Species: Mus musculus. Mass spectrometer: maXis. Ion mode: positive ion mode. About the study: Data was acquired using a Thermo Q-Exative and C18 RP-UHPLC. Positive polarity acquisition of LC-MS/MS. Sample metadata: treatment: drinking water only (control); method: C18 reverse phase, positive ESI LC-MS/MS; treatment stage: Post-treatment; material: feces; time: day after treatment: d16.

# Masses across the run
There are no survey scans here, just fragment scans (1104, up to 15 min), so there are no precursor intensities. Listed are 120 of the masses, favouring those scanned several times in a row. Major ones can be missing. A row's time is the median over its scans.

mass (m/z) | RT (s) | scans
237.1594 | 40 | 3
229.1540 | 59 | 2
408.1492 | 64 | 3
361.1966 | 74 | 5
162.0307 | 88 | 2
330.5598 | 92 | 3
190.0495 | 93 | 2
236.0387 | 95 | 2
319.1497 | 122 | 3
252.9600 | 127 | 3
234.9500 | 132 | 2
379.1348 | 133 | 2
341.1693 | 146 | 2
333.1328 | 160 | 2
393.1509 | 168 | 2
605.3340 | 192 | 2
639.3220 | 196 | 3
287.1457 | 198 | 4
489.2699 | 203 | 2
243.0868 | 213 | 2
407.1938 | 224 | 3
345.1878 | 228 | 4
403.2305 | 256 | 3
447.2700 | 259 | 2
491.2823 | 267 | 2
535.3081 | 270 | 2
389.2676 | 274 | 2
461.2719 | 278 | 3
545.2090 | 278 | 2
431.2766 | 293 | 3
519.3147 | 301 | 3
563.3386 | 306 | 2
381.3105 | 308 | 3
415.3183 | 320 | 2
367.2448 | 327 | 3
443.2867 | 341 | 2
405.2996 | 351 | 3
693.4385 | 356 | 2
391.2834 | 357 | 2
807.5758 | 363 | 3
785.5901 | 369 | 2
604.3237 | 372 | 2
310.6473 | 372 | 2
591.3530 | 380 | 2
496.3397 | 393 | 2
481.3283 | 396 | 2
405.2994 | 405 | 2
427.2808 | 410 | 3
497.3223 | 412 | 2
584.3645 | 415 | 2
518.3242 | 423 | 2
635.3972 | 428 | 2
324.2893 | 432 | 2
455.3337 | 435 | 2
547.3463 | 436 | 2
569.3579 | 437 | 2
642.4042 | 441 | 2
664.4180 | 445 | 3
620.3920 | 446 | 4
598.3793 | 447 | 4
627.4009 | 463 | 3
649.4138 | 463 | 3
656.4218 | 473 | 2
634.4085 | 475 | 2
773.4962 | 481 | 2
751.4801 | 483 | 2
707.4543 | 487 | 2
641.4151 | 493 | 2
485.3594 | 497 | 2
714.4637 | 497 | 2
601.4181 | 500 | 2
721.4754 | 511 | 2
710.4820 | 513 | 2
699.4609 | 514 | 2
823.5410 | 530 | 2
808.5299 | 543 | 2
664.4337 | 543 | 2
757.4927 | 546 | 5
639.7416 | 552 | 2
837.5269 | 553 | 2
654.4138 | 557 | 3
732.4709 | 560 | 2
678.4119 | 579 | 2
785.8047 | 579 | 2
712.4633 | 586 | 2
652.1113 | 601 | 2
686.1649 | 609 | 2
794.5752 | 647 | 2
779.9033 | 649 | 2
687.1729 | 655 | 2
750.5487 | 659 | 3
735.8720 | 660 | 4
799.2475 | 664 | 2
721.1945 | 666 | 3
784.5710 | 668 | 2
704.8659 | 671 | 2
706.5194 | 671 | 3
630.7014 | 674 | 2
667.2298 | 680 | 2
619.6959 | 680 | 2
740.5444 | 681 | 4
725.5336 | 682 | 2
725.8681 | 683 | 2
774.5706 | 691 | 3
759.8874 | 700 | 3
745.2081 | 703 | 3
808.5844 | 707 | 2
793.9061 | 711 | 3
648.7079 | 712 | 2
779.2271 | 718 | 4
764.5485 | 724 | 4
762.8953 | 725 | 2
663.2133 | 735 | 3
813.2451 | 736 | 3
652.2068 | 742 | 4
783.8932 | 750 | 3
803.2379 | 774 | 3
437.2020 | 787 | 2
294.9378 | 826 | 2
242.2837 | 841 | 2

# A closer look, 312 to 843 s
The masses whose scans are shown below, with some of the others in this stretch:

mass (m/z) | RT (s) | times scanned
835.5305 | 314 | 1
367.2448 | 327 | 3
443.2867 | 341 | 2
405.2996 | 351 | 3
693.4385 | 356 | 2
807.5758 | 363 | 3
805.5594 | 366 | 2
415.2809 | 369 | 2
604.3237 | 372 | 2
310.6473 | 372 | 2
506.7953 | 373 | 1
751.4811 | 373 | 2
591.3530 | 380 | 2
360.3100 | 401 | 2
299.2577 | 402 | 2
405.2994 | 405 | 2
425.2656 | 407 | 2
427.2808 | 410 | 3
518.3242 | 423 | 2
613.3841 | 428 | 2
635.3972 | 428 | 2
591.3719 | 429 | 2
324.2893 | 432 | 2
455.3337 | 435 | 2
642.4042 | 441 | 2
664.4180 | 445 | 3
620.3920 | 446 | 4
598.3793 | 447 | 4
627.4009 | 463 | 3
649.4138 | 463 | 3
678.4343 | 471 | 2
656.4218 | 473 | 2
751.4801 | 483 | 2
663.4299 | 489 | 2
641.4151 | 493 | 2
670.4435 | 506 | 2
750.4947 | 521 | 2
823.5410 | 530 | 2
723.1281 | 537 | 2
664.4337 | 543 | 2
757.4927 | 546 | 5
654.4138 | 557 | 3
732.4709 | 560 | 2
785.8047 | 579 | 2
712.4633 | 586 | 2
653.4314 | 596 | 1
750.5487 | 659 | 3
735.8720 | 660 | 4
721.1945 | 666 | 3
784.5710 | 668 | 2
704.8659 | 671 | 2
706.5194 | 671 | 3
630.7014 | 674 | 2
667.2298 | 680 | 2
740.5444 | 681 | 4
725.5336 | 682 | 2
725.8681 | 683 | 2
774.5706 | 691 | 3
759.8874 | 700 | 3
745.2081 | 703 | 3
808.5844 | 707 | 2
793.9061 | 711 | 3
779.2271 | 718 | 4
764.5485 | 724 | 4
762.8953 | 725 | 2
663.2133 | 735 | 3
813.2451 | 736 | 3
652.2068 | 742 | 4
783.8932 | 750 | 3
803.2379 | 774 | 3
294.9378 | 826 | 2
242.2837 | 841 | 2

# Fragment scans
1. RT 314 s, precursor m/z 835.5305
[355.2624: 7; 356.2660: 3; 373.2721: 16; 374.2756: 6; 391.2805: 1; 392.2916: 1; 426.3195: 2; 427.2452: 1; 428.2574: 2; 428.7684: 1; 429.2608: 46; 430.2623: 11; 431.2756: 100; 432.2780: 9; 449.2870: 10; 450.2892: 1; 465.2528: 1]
Ion C48H76NaO10+, likely [2M+Na]+ of C24H38O5; structure open. This ion alone may not settle the call. (p = 0.75).
Fragment ions:
  449.2870: C24H42NaO6+
  431.2756: C24H40NaO5+
  429.2608: C24H38NaO5+
  373.2721: C24H37O3+
  355.2624: C24H35O2+

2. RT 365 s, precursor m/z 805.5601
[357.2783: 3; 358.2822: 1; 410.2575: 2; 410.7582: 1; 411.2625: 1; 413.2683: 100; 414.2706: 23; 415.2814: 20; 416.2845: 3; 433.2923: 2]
Ion C48H78NaO8+, likely [M+Na]+ of C48H78O8; structure open. This ion alone may not settle the call. (p = 0.71).
Fragment ions:
  415.2814: C24H40NaO4+
  413.2683: C26H37O4+

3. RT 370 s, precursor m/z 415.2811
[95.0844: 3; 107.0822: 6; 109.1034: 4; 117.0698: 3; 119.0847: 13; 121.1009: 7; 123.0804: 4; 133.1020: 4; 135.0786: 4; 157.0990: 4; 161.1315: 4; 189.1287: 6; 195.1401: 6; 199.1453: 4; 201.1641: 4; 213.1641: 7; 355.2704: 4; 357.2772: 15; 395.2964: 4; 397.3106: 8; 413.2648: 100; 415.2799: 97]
Ion formula C24H40NaO4+; adduct and structure open. A better scan would help confirm this.

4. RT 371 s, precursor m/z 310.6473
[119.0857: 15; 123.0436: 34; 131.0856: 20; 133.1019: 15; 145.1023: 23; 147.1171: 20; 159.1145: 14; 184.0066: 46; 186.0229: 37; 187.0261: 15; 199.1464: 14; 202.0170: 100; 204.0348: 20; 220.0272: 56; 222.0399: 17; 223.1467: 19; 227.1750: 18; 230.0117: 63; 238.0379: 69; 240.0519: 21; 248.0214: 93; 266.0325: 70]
No annotation.

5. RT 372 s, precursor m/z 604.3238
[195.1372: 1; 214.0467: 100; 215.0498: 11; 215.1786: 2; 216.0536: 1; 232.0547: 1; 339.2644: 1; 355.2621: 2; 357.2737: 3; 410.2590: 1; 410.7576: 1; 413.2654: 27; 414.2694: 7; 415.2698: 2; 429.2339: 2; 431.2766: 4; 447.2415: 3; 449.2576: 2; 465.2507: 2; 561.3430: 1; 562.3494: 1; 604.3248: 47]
Ion formula probably C34H47NNaO7+. (p = 0.64).
Structure candidates for C34H47NO7 [M+Na]+, most likely first:
  CC(CCC(=O)O)C1CCC2C3C(O)CC4CC(OC(=O)CC5C(=O)Nc6ccccc65)CCC4(C)C3CC(O)C12C (in silico), p=0.23
  none of these, p=0.77
Fragment ions:
  604.3248: C34H47NNaO7+ precursor
  413.2654: C24H38NaO4+
  214.0467: C10H9NNaO3+

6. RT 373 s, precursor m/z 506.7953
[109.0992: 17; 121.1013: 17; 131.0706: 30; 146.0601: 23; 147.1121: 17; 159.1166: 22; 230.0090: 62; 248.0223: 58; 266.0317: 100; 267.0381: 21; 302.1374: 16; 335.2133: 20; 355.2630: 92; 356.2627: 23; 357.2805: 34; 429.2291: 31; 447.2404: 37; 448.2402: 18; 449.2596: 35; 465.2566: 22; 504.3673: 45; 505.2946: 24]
Small ions: 159.1166 C12H15+, 147.1121 C6H15N2O2+, 121.1013 C9H13+.

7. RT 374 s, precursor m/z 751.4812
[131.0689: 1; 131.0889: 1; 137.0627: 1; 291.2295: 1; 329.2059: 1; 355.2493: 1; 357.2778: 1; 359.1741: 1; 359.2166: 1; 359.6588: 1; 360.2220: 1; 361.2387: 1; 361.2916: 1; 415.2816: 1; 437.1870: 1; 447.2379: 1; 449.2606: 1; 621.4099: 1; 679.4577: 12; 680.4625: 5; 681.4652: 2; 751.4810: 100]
Ion formula probably C36H72NaO14+. This ion alone may not settle the call. (p = 0.77).
Fragment ions:
  751.4810: C36H72NaO14+ precursor
  679.4577: C33H68NaO12+ (C3H4O2 lost)
  437.1870: C15H33O14+
  357.2778: C24H37O2+
  291.2295: C17H32NaO2+

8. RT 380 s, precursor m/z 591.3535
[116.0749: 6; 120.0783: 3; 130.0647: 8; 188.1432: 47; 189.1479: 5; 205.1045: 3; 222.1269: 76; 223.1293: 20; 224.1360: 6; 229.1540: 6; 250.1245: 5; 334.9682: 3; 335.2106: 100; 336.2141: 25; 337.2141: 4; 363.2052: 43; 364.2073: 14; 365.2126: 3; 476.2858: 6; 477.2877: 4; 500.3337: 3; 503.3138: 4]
Ion formula probably C34H47N4O5+. (p = 0.63).
Fragment ions:
  363.2052: C23H27N2O2+
  335.2106: C22H27N2O+
  229.1540: C11H21N2O3+
  222.1269: C16H16N+
  188.1432: C13H18N+
  130.0647: C9H8N+

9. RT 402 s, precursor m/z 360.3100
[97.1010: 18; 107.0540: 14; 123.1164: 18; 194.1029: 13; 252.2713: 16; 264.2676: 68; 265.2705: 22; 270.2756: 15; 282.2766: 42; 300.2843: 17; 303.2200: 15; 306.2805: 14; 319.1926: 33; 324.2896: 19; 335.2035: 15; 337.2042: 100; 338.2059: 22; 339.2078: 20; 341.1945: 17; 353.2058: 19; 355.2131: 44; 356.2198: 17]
Ion formula probably C20H42NO4+. Much of the strong signal is not assigned to this ion.

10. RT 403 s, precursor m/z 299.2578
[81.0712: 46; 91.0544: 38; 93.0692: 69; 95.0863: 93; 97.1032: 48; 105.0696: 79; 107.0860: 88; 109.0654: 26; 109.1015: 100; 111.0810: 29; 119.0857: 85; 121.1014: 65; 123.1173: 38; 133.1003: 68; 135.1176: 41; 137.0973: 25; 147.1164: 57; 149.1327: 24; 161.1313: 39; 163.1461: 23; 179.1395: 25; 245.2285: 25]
Tentatively 10-Oxooctadecanoic acid, CCCCCCCCC(=O)CCCCCCCCC(=O)O (C18H34O3, [M+H]+). (p = 0.50). Class: Fatty Acyls.
Structure candidates for C18H34O3 [M+H]+, most likely first:
  10-Oxooctadecanoic acid, CCCCCCCCC(=O)CCCCCCCCC(=O)O, p=0.50
  none of these, p=0.50
Fragment ions:
  161.1313: C12H17+
  149.1327: C11H17+
  147.1164: C11H15+
  133.1003: C10H13+
  123.1173: C9H15+
  121.1014: C9H13+
  119.0857: C9H11+
  111.0810: C7H11O+
  109.1015: C8H13+
  109.0654: C7H9O+
  107.0860: C8H11+
  105.0696: C8H9+
  95.0863: C7H11+
  93.0692: C7H9+
  91.0544: C7H7+

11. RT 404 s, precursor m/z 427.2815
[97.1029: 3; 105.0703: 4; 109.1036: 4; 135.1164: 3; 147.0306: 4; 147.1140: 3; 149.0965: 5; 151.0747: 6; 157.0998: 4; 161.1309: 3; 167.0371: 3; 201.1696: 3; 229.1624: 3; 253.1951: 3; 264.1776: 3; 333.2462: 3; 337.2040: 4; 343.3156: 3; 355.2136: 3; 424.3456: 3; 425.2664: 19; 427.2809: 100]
Ion formula probably C25H40NaO4+. This ion alone may not settle the call.

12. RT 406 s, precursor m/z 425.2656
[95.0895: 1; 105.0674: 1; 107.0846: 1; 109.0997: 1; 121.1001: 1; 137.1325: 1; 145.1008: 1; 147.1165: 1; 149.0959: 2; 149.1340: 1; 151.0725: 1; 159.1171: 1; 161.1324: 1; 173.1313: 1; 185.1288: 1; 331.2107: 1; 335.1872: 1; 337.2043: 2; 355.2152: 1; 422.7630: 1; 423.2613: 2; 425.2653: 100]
Ion formula probably C25H38NaO4+. A better scan would help confirm this.

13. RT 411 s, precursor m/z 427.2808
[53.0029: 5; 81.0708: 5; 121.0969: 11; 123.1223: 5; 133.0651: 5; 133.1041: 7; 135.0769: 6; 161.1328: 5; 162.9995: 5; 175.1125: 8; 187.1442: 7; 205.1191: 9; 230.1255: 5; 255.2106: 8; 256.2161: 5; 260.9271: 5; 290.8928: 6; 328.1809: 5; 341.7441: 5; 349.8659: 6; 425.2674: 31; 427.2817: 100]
Ion formula probably C25H40NaO4+.

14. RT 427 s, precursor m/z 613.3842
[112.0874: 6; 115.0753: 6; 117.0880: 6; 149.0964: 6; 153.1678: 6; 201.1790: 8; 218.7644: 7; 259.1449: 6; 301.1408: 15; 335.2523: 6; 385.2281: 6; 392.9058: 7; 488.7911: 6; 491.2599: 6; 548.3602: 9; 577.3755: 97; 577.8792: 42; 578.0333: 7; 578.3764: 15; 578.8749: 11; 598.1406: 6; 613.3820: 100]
Small ions: 115.0753 C6H11O2+.

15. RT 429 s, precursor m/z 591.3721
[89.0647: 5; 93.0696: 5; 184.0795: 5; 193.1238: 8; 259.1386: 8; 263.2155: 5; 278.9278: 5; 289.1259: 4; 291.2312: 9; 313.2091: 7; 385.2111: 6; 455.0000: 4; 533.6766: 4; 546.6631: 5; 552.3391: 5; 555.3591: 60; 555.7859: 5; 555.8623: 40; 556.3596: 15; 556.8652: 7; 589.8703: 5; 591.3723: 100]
Small ions: 93.0696 C7H9+.

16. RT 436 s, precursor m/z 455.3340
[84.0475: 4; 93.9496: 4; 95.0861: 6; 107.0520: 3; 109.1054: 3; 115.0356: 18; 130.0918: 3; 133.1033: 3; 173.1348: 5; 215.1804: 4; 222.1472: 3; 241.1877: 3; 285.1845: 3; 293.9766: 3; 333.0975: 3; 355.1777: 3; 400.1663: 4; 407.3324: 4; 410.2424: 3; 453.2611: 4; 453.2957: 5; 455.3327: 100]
Ion formula probably C24H48NaO6+. A better scan would help confirm this.

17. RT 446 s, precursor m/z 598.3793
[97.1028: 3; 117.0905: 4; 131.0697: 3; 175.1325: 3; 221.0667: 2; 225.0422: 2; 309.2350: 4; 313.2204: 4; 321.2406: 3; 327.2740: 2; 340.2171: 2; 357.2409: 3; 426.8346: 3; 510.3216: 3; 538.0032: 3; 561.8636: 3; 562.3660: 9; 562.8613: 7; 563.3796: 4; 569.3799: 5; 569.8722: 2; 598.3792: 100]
Small ions: 131.0697 C6H11O3+, 117.0905 C6H13O2+.

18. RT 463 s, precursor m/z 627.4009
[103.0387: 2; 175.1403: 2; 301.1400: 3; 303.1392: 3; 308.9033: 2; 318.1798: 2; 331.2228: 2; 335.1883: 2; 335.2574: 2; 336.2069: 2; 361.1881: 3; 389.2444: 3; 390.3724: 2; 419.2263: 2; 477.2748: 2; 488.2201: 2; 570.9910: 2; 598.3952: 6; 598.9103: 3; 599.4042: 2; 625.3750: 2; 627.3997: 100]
Small ions: 103.0387 C4H7O3+.

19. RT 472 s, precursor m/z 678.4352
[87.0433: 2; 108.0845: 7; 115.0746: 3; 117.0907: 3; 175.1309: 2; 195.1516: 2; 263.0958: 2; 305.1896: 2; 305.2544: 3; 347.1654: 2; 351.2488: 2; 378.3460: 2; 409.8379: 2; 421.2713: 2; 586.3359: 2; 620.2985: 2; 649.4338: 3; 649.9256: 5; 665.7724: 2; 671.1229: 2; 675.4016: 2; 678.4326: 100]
Small ions: 117.0907 C6H13O2+, 87.0433 C4H7O2+.

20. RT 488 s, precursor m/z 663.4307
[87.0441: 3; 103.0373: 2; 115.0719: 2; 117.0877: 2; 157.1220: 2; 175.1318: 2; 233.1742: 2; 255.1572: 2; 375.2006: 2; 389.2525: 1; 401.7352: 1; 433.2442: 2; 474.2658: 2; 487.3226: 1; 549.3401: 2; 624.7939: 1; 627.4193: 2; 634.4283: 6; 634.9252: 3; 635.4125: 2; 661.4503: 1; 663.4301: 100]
Small ions: 157.1220 C9H17O2+, 87.0441 C4H7O2+.

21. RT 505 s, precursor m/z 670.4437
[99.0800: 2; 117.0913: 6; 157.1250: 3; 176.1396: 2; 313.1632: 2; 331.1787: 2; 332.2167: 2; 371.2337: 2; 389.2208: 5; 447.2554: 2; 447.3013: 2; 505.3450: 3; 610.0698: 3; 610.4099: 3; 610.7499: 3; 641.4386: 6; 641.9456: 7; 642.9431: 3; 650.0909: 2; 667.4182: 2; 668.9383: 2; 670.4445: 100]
Small ions: 117.0913 C6H13O2+, 99.0800 C6H11O+.

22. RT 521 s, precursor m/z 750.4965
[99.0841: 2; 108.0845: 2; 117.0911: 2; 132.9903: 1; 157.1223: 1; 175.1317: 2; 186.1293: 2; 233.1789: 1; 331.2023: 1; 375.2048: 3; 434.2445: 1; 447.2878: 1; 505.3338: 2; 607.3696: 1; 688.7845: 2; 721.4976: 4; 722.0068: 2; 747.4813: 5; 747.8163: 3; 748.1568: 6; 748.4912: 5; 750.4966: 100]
Small ions: 157.1223 C9H17O2+, 117.0911 C6H13O2+.

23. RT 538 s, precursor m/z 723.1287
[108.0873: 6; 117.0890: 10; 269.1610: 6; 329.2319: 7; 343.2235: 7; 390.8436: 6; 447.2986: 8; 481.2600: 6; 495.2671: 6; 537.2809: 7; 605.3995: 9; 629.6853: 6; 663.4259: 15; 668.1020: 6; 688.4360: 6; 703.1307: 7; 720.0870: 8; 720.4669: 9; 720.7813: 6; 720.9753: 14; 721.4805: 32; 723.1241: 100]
No annotation.

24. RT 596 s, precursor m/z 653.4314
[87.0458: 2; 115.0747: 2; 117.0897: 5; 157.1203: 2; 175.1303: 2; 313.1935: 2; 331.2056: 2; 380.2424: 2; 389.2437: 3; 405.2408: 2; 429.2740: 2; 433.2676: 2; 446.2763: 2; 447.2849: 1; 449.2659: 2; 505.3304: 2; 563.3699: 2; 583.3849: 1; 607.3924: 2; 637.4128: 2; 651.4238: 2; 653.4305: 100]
Small ions: 115.0747 C6H11O2+.

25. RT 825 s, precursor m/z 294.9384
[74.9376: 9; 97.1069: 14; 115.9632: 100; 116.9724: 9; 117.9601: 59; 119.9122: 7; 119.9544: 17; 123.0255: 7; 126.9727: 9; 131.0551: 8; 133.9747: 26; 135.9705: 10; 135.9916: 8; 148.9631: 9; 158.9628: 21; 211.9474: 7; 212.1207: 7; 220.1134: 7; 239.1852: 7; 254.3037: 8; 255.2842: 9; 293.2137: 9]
Reads as salt cluster ion. (p = 0.65)

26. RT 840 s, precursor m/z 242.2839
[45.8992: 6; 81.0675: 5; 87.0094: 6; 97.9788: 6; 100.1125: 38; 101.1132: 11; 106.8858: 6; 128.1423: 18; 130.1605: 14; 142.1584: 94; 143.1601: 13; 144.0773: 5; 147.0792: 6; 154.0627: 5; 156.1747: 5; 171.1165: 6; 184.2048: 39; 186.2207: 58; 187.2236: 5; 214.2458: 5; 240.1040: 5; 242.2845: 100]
Likely Tetrabutylammonium, CCCC[N+](CCCC)(CCCC)CCCC (C16H36N, [M]+). (p = 0.78).
Structure candidates for C16H36N [M]+, most likely first:
  Tetrabutylammonium, CCCC[N+](CCCC)(CCCC)CCCC, p=0.78
  none of these, p=0.22
Fragment ions:
  242.2845: C16H36N+ precursor
  186.2207: C12H28N+ (C4H8 lost)
  184.2048: C12H26N+ (C4H10 lost)
  156.1747: C10H22N+ (C6H14 lost)
  142.1584: C9H20N+
  128.1423: C8H18N+
  100.1125: C6H14N+

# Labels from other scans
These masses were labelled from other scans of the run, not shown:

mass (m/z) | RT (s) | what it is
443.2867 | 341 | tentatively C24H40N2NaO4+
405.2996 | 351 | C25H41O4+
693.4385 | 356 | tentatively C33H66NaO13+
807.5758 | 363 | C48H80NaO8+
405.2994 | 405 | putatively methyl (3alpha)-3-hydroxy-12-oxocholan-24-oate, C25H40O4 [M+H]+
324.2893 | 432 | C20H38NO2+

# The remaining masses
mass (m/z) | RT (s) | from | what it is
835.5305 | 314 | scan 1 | probably C24H38O5 [2M+Na]+
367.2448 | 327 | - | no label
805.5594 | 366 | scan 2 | probably C48H78O8 [M+Na]+
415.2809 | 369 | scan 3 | probably C24H40NaO4+
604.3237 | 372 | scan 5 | tentatively C34H47NNaO7+
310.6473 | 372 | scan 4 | no label
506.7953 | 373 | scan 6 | no label
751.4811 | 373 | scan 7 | tentatively C36H72NaO14+
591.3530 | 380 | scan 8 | tentatively C34H47N4O5+
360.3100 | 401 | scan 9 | tentatively C20H42NO4+ (the spectrum may be mixed)
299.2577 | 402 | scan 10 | tentatively 10-Oxooctadecanoic acid, C18H34O3 [M+H]+
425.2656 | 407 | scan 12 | tentatively C25H38NaO4+
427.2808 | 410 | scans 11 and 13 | tentatively C25H40NaO4+
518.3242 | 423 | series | probably an ethoxylated polymer, one of a series 44.026 Da apart in neutral mass
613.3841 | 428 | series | probably an ethoxylated polymer, one of a series 44.026 Da apart in neutral mass
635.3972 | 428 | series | probably an ethoxylated polymer, one of a series 44.026 Da apart in neutral mass
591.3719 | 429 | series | probably an ethoxylated polymer, one of a series 44.026 Da apart in neutral mass
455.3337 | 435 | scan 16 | tentatively C24H48NaO6+
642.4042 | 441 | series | probably an ethoxylated polymer, one of a series 44.026 Da apart in neutral mass
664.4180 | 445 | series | probably an ethoxylated polymer, one of a series 44.026 Da apart in neutral mass
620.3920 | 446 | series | probably an ethoxylated polymer, one of a series 44.026 Da apart in neutral mass
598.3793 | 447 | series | probably an ethoxylated polymer, one of a series 44.026 Da apart in neutral mass
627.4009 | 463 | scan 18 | no label
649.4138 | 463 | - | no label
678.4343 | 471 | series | probably an ethoxylated polymer, one of a series 44.026 Da apart in neutral mass
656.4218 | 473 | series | probably an ethoxylated polymer, one of a series 44.026 Da apart in neutral mass
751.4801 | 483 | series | probably an ethoxylated polymer, one of a series 44.026 Da apart in neutral mass
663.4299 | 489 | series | probably an ethoxylated polymer, one of a series 44.026 Da apart in neutral mass
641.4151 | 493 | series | probably an ethoxylated polymer, one of a series 44.026 Da apart in neutral mass
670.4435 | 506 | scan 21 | no label
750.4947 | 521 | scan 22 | no label
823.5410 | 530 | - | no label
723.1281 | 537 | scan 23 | no label
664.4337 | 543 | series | probably an ethoxylated polymer, one of a series 44.026 Da apart in neutral mass
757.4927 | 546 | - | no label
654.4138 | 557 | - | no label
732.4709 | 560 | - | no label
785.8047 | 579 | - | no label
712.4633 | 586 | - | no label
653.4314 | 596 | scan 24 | no label
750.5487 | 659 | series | probably an ethoxylated polymer, one of a series 44.026 Da apart in neutral mass
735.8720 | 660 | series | probably an ethoxylated polymer, one of a series 44.026 Da apart in neutral mass
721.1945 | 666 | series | probably an ethoxylated polymer, one of a series 44.026 Da apart in neutral mass
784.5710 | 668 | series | probably an ethoxylated polymer, one of a series 44.026 Da apart in neutral mass
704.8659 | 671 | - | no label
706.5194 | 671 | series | probably an ethoxylated polymer, one of a series 44.026 Da apart in neutral mass
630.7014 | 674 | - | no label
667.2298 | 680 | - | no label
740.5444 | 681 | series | probably an ethoxylated polymer, one of a series 44.026 Da apart in neutral mass
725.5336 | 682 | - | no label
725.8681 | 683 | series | probably an ethoxylated polymer, one of a series 44.026 Da apart in neutral mass
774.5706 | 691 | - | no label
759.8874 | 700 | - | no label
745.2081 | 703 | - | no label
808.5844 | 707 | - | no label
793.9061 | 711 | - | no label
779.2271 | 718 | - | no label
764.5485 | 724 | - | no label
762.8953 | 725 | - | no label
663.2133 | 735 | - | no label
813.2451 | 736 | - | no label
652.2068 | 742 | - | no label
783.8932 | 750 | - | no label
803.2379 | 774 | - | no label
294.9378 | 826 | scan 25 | probably a salt cluster ion
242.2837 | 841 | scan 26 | likely Tetrabutylammonium, C16H36N [M]+, usually a lab contaminant